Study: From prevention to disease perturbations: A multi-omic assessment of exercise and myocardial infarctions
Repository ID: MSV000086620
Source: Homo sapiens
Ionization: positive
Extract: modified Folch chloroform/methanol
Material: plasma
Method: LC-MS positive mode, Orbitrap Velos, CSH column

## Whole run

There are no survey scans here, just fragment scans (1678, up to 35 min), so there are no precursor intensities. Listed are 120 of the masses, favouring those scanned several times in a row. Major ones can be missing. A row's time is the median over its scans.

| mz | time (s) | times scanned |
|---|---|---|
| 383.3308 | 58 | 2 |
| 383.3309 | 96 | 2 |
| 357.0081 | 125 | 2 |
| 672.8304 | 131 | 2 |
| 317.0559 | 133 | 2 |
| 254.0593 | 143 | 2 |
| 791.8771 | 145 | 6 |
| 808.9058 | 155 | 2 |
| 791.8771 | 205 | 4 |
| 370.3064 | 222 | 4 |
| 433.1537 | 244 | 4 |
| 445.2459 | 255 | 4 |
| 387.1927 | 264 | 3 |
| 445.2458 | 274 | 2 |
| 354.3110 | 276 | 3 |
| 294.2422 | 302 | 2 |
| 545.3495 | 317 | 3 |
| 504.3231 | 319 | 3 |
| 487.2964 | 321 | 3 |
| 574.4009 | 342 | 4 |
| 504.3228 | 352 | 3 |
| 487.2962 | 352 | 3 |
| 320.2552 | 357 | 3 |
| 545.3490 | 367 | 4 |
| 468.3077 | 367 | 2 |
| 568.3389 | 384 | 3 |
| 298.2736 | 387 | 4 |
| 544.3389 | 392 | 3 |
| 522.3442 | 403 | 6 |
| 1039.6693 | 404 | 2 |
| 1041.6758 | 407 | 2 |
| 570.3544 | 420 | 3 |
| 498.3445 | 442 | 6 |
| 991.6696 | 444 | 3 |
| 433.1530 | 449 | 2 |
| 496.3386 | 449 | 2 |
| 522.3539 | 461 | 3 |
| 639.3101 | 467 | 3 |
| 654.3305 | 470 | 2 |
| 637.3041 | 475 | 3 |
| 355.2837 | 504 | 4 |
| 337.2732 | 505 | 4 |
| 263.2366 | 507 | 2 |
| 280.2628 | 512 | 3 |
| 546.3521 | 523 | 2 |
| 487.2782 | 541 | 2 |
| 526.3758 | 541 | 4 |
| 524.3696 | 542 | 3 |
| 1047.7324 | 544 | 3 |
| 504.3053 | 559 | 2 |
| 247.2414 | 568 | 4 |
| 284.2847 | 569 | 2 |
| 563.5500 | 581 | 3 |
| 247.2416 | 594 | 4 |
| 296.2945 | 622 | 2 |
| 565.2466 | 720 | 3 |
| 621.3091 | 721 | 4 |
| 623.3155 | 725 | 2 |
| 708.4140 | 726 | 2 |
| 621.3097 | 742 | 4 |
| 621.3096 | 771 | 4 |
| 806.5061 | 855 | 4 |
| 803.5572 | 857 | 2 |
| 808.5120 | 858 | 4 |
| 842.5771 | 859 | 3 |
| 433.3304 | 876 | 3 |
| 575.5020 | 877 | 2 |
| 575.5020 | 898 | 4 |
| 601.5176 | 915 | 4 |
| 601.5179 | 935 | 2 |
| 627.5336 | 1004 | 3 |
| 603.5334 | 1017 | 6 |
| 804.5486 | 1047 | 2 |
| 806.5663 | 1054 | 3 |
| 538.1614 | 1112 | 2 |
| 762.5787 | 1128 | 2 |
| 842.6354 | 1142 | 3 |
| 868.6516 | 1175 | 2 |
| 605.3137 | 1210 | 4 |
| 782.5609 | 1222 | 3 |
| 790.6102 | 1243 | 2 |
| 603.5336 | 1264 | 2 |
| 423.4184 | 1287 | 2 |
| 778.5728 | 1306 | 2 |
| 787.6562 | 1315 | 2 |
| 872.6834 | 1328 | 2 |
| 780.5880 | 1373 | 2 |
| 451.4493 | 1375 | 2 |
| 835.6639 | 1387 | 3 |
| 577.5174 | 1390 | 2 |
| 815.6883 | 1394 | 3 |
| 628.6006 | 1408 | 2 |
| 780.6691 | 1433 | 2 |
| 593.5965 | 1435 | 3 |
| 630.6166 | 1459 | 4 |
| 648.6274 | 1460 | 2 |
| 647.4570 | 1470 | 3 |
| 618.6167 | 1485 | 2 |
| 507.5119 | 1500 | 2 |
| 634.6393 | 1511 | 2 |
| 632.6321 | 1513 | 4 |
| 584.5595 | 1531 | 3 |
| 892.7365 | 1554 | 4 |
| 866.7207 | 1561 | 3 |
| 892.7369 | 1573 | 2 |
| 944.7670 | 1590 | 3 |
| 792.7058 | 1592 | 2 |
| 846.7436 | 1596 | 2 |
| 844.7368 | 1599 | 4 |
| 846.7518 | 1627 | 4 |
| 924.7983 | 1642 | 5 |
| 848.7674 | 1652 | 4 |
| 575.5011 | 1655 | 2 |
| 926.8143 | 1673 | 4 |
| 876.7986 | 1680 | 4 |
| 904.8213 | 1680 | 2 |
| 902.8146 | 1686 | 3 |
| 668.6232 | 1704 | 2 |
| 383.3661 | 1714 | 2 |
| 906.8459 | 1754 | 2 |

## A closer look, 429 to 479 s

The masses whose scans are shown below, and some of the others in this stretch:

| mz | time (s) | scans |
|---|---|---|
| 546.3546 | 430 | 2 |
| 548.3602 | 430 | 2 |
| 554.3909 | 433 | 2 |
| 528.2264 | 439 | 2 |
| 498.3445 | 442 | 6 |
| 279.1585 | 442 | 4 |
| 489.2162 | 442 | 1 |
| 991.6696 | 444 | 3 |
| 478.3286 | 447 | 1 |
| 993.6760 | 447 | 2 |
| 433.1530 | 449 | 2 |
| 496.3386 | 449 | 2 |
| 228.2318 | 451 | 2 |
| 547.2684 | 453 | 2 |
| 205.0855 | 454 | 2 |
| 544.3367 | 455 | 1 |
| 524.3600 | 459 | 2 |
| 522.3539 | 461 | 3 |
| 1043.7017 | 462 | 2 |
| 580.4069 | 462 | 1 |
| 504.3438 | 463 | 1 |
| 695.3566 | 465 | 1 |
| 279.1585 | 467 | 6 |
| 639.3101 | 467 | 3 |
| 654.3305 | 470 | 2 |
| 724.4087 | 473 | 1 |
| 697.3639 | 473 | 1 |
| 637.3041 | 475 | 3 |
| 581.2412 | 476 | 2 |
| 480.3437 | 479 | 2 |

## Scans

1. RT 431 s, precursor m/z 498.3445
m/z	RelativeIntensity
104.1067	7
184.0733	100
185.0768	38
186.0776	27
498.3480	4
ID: Best ion formula, uncertain: C24H51NO7P+. The selected precursor is its M+2 isotope peak. Estimated probability 0.72.

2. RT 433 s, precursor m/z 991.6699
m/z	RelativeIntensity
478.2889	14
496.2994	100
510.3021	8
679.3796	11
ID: Best ion formula, uncertain: C48H101N2O14P2+. This scan alone may not settle the call.

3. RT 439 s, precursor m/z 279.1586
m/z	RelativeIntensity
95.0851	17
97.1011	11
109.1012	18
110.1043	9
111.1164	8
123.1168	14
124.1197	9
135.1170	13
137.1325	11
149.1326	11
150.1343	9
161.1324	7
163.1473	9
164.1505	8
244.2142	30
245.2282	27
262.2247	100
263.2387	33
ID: Assigned ions: 123.1168 C9H15+, 109.1012 C8H13+, 95.0851 C7H11+. Likely formula C16H22O4 ([M+H]+, ion C16H23O4+).

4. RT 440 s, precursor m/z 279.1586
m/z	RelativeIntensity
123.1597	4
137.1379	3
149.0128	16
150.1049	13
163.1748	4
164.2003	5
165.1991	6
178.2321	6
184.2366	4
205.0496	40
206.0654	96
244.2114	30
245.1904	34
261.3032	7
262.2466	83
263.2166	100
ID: Ion formula C16H23O4+; adduct and structure open. This scan alone may not settle the call. Some main peaks are unassigned, so the spectrum may be mixed.

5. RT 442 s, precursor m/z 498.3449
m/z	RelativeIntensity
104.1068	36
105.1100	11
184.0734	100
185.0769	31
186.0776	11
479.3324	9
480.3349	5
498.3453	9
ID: Ion formula C24H51NO7P+; adduct and structure open. Estimated probability 0.94. Class: Glycerophospholipids. The selected precursor is its M+2 isotope peak.

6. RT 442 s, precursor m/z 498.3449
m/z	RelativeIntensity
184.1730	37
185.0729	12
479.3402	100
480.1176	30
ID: Ion formula C24H51NO7P+; adduct and structure open. The selected precursor is its M+2 isotope peak.

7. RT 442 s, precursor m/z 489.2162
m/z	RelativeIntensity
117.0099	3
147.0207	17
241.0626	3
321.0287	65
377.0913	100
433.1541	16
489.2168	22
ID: Formula candidates: C23H39O7P2+ 0.29. Mass differences fit C4H8 to 433.1541.

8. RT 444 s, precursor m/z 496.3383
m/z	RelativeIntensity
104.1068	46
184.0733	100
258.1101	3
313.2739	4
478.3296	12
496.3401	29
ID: Assigned product ions: 478.3296 C24H49NO6P+, 313.2739 C19H37O3+, 184.0733 C5H15NO4P+, 104.1068 C5H14NO+. [M+H]+ of LPC 16:0, C24H50NO7P (rule-based lipid annotation).

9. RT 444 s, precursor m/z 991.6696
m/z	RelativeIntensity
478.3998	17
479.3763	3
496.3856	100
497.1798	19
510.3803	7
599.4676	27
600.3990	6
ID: Comes out with scan 8, and the two masses fit one molecule, C24H50NO7P, as [M+H]+ there and [2M+H]+ here. That would make the ion C48H101N2O14P2+.

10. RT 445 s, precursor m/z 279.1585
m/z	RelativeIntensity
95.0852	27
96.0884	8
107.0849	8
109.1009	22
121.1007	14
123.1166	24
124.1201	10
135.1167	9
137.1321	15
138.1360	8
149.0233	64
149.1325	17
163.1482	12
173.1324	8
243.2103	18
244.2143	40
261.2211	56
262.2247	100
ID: Likely formula C16H22O4 ([M+H]+, ion C16H23O4+).

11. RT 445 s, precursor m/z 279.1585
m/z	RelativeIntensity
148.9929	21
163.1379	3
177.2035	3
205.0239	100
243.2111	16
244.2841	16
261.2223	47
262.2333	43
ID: Ion formula C16H23O4+; adduct and structure open. This scan alone may not settle the call. Some main peaks are unassigned, so the spectrum may be mixed.

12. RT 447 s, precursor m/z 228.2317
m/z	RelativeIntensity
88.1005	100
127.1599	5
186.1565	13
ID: Best ion formula, uncertain: C14H30NO+. This scan alone may not settle the call.

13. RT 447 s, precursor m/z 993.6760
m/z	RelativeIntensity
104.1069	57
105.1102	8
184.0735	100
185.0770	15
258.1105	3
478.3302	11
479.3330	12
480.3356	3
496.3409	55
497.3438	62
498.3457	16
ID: Best ion formula, uncertain: C48H101N2O14P2+. The selected precursor is its M+2 isotope peak. Estimated probability 0.86.

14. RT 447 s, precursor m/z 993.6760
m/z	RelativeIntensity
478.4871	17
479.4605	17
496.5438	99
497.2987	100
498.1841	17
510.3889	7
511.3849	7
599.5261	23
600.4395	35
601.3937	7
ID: Best ion formula, uncertain: C48H101N2O14P2+. The selected precursor is its M+2 isotope peak. Estimated probability 0.84.

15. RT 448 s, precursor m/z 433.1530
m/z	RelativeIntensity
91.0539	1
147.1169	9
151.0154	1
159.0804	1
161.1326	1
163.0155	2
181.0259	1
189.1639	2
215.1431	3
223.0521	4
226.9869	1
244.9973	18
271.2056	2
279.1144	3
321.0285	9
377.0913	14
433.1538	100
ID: Formula candidates: C19H31O7P2+ 0.42; C24H27NaO4P+ 0.10. Mass differences fit C4H8 to 377.0913. By mass alone: 161.1326 C12H17+, 147.1169 C11H15+.

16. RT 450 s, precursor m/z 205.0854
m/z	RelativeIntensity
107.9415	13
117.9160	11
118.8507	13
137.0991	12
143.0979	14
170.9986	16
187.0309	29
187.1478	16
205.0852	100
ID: Best ion formula, uncertain: C12H13O3+. This scan alone may not settle the call.

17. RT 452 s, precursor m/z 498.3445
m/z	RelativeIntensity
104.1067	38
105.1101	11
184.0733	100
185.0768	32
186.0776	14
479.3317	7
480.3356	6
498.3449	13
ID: Best ion formula, uncertain: C24H51NO7P+. The selected precursor is its M+2 isotope peak. Estimated probability 0.81.

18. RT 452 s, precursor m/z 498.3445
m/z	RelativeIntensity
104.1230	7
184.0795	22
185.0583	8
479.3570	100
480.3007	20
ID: Best ion formula, uncertain: C24H51NO7P+. The selected precursor is its M+2 isotope peak.

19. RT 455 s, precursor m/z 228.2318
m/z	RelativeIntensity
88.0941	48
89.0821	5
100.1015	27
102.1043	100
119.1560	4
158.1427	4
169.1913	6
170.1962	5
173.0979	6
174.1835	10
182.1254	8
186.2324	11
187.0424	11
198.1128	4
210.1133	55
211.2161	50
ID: Best ion formula, uncertain: C14H30NO+.

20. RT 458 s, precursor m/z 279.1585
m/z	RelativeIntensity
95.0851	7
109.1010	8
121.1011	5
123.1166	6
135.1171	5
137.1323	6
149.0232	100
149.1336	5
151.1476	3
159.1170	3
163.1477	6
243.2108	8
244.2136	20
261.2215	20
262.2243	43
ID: [M+H]+ of C16H22O4; a weak lead is Dibutyl phthalate, CCCCOC(=O)c1ccccc1C(=O)OCCCC or something close to it. This scan alone may not settle the call. Estimated probability 0.52.

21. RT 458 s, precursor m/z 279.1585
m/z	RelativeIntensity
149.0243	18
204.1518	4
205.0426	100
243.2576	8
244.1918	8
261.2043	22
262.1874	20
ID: Ion formula C16H23O4+; adduct and structure open. This scan alone may not settle the call. Some main peaks are unassigned, so the spectrum may be mixed.

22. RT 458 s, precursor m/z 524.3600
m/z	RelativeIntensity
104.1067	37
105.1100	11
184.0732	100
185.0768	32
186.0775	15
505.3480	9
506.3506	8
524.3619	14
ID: Best ion formula, uncertain: C26H53NO7P+. Estimated probability 0.90. Class: Glycerophospholipids. The selected precursor is its M+2 isotope peak.

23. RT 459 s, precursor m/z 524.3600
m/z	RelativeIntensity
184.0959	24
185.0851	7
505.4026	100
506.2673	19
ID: Best ion formula, uncertain: C26H53NO7P+. The selected precursor is its M+2 isotope peak.

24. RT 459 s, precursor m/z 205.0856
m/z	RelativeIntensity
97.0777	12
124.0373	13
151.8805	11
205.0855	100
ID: Best ion formula, uncertain: C12H13O3+.

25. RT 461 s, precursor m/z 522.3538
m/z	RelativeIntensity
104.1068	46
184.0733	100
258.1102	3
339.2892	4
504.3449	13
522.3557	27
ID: Assigned ions: 504.3449 C26H51NO6P+, 184.0733 C5H15NO4P+, 104.1068 C5H14NO+. LPC 18:1, C26H52NO7P, [M+H]+; lysophosphatidylcholine by its class-specific fragments.

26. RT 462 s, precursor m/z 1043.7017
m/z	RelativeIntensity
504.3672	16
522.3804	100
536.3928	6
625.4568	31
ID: Elutes with scan 25, and together they fit one molecule, C26H52NO7P, as [M+H]+ there and [2M+H]+ here. So this ion is probably C52H105N2O14P2+.

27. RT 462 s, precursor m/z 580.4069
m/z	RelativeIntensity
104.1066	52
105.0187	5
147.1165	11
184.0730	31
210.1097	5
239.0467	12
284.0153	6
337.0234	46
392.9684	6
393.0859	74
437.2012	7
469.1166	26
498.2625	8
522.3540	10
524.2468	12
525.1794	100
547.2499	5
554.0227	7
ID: Best ion formula, uncertain: C28H59N3O7P+. This scan alone may not settle the call. Some main peaks are unassigned, so the spectrum may be mixed.

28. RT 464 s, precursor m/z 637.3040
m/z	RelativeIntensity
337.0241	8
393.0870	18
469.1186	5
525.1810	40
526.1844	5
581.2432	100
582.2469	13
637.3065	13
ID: Assigned product ions: 581.2432 C29H43O8P2+, 525.1810 C25H35O8P2+, 469.1186 C21H27O8P2+, 393.0870 C15H23O8P2+, 337.0241 C11H15O8P2+. Best ion formula, uncertain: C33H51O8P2+. Estimated probability 0.58.
Structure candidates for C33H50O8P2 [M+H]+, most likely first: CC(C)(C)c1ccc(OP2(=O)OCC3(CO2)COP(=O)(Oc2ccc(C(C)(C)C)cc2C(C)(C)C)OC3)c(C(C)(C)C)c1 47%; other 53%

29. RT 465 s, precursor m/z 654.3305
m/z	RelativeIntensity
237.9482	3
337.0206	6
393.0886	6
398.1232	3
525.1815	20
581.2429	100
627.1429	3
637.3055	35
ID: Fragments: 637.3055 C33H51O8P2+, 581.2429 C29H43O8P2+. Best ion formula, uncertain: C33H54NO8P2+. Estimated probability 0.58.
Structure candidates for C33H50O8P2 [M+NH4]+, most likely first: CC(C)(C)c1ccc(OP2(=O)OCC3(CO2)COP(=O)(Oc2ccc(C(C)(C)C)cc2C(C)(C)C)OC3)c(C(C)(C)C)c1 33%; other 67%

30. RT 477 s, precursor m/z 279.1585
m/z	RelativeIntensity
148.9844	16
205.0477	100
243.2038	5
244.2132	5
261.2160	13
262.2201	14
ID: Best ion formula, uncertain: C16H23O4+. This scan alone may not settle the call. Some main peaks are unassigned, so the spectrum may be mixed.

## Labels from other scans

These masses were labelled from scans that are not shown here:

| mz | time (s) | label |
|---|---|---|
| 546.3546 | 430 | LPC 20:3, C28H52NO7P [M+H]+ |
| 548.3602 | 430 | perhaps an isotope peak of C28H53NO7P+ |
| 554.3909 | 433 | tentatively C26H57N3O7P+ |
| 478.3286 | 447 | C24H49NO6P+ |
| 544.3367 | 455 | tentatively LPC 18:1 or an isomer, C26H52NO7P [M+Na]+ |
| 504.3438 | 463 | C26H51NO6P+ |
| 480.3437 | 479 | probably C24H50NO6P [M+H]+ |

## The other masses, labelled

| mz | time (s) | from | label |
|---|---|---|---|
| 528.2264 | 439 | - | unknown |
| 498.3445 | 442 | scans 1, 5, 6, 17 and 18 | perhaps an isotope peak of C24H51NO7P+ |
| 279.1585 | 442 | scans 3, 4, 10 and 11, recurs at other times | probably C16H22O4 [M+H]+ (perhaps background, or a peak's tail) |
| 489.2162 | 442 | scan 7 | unknown |
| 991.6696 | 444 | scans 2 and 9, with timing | probably [2M+H]+ of the molecule that gives 496.3386 (LPC 16:0) |
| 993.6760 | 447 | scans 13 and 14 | perhaps an isotope peak of C48H101N2O14P2+ |
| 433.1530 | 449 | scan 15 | unknown |
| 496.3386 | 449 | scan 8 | LPC 16:0, C24H50NO7P [M+H]+ |
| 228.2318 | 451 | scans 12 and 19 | tentatively C14H30NO+ |
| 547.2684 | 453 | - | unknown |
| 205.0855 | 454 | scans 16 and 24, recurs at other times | tentatively C12H13O3+ (perhaps background, or a peak's tail) |
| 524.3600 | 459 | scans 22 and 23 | perhaps an isotope peak of C26H53NO7P+ |
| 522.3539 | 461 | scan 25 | LPC 18:1, C26H52NO7P [M+H]+ |
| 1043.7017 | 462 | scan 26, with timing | probably [2M+H]+ of the molecule that gives 522.3539 (LPC 18:1) |
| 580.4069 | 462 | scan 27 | tentatively C28H59N3O7P+ (the spectrum may be mixed) |
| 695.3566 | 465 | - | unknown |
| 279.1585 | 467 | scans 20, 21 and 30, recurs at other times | tentatively Dibutyl phthalate or an isomer, C16H22O4 [M+H]+, usually a lab contaminant (perhaps background, or a peak's tail) |
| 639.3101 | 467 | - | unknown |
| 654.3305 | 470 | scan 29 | tentatively C33H54NO8P2+ |
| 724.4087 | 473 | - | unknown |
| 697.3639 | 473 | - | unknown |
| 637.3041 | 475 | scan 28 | tentatively C33H51O8P2+ |
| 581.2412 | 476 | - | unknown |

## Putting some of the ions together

- At 449 s, 2 masses probably come from one molecule, LPC 16:0 (C24H50NO7P): 496.3386 [M+H]+ and 991.6696 [2M+H]+.
- At 461 s, 2 masses probably come from one molecule, LPC 18:1 (C26H52NO7P): 522.3539 [M+H]+ and 1043.7017 [2M+H]+.